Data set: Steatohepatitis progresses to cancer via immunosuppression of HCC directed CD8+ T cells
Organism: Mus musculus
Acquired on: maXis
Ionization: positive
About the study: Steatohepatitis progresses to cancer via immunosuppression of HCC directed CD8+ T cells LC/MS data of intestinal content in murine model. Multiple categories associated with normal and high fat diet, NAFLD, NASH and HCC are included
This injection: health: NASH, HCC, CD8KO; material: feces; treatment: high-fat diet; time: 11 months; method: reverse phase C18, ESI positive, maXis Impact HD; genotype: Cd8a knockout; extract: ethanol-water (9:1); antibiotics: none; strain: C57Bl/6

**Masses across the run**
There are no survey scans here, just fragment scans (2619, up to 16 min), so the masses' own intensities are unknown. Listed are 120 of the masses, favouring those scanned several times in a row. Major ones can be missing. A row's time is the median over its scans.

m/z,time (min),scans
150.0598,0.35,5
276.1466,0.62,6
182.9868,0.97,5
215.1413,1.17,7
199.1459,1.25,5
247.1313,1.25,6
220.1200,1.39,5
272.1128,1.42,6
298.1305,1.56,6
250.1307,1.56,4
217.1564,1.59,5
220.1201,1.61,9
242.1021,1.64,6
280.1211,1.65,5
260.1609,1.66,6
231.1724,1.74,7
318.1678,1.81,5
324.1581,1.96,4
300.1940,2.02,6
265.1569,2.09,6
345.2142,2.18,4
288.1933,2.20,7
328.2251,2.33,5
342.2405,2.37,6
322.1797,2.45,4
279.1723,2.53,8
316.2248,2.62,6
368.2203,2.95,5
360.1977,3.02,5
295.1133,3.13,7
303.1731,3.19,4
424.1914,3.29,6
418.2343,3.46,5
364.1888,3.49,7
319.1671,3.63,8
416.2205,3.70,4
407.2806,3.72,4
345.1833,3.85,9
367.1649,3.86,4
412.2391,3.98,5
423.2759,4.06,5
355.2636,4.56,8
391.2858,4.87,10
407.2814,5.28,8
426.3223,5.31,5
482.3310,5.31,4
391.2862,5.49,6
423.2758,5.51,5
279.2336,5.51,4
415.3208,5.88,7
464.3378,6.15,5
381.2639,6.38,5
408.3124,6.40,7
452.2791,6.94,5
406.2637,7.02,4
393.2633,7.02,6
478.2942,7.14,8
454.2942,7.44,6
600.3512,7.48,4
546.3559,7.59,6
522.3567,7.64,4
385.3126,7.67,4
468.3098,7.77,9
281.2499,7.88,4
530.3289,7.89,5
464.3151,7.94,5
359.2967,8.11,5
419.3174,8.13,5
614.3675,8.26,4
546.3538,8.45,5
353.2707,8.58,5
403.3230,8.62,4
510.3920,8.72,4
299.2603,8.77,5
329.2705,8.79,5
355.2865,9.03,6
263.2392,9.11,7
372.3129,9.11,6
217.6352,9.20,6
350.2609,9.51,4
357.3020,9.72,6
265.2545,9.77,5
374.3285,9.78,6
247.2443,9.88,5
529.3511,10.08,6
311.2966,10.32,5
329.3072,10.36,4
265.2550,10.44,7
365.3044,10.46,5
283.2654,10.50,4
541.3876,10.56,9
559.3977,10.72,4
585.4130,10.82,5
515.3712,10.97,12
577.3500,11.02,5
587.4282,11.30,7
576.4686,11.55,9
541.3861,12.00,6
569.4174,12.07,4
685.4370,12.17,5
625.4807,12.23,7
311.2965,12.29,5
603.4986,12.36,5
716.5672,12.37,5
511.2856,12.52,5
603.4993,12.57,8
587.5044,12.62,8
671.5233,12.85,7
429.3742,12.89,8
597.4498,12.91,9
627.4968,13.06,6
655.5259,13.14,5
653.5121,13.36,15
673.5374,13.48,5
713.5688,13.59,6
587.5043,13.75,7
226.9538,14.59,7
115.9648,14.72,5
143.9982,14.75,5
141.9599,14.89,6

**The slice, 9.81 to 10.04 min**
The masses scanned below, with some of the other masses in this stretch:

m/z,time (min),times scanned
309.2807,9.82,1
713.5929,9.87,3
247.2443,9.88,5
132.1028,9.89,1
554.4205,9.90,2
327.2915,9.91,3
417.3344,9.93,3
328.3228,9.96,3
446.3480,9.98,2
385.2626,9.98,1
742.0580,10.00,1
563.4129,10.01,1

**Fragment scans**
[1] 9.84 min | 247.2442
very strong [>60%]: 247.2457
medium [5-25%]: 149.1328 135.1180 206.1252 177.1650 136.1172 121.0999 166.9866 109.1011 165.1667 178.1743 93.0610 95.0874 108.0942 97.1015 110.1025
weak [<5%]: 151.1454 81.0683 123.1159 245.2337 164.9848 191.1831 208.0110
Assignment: Tentative composition C18H31+. May be an in-source fragment.

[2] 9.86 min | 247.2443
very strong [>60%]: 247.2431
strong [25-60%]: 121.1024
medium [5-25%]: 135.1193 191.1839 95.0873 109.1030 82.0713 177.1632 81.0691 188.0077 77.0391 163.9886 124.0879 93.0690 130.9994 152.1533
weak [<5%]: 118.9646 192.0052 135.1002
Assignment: Tentative composition C18H31+. This scan alone may not settle the call.

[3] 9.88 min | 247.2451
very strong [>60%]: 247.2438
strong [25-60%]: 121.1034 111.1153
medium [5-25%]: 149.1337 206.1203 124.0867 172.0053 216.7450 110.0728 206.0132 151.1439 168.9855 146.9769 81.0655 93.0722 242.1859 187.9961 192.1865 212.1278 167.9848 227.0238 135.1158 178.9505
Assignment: Tentative composition C18H31+. This scan alone may not settle the call. Much of the strong signal is not assigned to this ion.

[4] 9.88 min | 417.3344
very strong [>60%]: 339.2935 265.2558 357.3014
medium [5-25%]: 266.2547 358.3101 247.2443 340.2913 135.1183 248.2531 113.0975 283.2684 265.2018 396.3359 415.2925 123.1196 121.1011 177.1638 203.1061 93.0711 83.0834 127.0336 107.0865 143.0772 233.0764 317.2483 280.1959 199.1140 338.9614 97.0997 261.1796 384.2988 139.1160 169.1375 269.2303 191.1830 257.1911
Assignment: Fragments with one fitting formula: 135.1183 C10H15+, 107.0865 C8H11+, 93.0711 C7H9+. Candidate ion formulas, none certain: C22H45N2O5+ 0.12. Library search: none.

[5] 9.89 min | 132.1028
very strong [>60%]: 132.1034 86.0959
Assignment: Tentatively Leucine, CC(C)CC(N)C(=O)O or a related isomer (C6H13NO2, [M+H]+). Confidence 0.60. Likely class: Carboxylic acids and derivatives.
Assigned peaks:
132.1034: C6H14NO2+ precursor
86.0959: C5H12N+

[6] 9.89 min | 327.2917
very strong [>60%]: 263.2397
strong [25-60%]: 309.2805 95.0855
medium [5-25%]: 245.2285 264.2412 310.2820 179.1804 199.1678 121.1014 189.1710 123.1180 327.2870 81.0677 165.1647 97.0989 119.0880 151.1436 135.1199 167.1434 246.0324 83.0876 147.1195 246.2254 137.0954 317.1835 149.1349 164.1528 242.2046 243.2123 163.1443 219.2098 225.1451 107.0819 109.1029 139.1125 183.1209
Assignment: Ion C20H39O3+, likely [M+H]+ of C20H38O3; structure open. Confidence 0.72. Likely class: Fatty Acyls.
Assigned peaks:
309.2805: C20H37O2+
263.2397: C18H31O+
245.2285: C18H29+
243.2123: C18H27+
179.1804: C13H23+
167.1434: C11H19O+
165.1647: C12H21+
139.1125: C9H15O+
137.0954: C9H13O+
123.1180: C9H15+
121.1014: C9H13+
109.1029: C8H13+
95.0855: C7H11+

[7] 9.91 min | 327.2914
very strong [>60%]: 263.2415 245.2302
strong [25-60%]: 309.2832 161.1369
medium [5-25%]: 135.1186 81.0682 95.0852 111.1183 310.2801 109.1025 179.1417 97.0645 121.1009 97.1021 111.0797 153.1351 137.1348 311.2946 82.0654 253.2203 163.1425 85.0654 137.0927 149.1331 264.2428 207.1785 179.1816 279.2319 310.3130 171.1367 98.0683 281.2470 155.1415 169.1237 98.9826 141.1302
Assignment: The ion is C20H39O3+. This scan alone may not settle the call. Much of the strong signal is not assigned to this ion.

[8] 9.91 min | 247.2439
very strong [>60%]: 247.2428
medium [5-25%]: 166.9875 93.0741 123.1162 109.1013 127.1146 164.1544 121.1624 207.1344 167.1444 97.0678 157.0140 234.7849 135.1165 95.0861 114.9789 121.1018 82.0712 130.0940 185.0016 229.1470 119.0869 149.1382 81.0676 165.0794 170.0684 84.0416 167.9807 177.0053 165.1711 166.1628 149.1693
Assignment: The ion is C18H31+. This scan alone may not settle the call.

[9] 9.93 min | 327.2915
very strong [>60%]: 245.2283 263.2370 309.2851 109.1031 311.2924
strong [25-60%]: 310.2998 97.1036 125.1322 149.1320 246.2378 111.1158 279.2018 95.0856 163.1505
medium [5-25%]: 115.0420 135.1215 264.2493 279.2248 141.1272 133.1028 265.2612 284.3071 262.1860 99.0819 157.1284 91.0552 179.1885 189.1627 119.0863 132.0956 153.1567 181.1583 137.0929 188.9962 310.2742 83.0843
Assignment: Tentative composition C20H39O3+.

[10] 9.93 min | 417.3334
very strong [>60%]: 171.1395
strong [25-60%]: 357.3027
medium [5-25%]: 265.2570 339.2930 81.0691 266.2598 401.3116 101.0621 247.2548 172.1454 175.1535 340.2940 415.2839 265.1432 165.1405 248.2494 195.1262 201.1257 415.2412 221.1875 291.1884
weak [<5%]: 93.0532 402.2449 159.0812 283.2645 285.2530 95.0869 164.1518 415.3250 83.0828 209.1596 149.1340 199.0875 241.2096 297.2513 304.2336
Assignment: Fragments with one fitting formula: 165.1405 C10H17N2+. Candidate ion formulas, none certain: C22H45N2O5+ 0.29. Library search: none.

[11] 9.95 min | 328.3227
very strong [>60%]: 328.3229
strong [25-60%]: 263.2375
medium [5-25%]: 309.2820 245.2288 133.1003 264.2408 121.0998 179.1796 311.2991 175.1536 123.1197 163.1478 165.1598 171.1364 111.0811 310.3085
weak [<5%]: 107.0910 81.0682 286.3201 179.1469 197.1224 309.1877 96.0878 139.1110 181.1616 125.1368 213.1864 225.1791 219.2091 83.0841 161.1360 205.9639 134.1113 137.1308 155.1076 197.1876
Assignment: Tentative composition C20H42NO2+.

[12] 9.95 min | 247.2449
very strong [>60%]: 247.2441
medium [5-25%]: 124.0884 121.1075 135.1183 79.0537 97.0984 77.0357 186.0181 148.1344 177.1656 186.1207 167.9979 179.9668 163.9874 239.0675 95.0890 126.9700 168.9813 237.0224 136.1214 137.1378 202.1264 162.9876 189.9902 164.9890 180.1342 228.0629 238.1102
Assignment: The ion is C18H31+. This scan alone may not settle the call.

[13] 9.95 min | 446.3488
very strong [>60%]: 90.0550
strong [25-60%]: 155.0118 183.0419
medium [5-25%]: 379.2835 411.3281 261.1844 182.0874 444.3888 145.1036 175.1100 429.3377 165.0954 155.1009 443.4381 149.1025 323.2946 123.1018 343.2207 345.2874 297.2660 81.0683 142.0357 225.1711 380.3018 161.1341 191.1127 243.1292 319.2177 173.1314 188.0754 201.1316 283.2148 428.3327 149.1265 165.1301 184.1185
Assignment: Tentative composition C24H48NO6+. This scan alone may not settle the call.

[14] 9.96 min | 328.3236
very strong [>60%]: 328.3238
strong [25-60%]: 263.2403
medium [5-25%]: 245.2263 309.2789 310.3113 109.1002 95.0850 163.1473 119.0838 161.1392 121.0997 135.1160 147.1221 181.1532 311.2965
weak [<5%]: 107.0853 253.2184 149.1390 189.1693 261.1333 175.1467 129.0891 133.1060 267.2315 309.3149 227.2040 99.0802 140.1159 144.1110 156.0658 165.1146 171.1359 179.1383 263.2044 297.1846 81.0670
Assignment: Tentative composition C20H42NO2+.

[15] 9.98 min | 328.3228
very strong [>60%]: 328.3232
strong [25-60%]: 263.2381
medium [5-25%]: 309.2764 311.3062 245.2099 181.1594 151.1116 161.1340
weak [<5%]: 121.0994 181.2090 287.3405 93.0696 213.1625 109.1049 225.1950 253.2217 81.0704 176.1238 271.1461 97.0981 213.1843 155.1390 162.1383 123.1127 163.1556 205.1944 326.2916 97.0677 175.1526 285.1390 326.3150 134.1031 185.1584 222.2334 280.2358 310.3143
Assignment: The ion is C20H42NO2+. This scan alone may not settle the call.

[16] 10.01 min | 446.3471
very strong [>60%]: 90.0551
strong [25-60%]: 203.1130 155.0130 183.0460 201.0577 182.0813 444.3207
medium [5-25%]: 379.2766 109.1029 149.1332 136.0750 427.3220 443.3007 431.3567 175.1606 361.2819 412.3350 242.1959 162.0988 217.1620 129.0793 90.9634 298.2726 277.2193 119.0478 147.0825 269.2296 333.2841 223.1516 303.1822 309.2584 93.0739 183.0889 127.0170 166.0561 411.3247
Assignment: Tentative composition C24H48NO6+. This scan alone may not settle the call.

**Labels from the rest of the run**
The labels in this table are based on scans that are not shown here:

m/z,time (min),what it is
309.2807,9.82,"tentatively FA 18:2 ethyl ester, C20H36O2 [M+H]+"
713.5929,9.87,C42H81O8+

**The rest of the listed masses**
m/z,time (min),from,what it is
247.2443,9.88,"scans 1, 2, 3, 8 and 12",tentatively C18H31+
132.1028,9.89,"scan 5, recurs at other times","tentatively Leucine or an isomer, C6H13NO2 [M+H]+ (perhaps background, or a peak's tail)"
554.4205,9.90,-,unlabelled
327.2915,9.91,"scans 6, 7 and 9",probably C20H38O3 [M+H]+
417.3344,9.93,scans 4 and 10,unlabelled
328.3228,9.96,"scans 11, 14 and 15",tentatively C20H42NO2+
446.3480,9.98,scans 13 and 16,tentatively C24H48NO6+
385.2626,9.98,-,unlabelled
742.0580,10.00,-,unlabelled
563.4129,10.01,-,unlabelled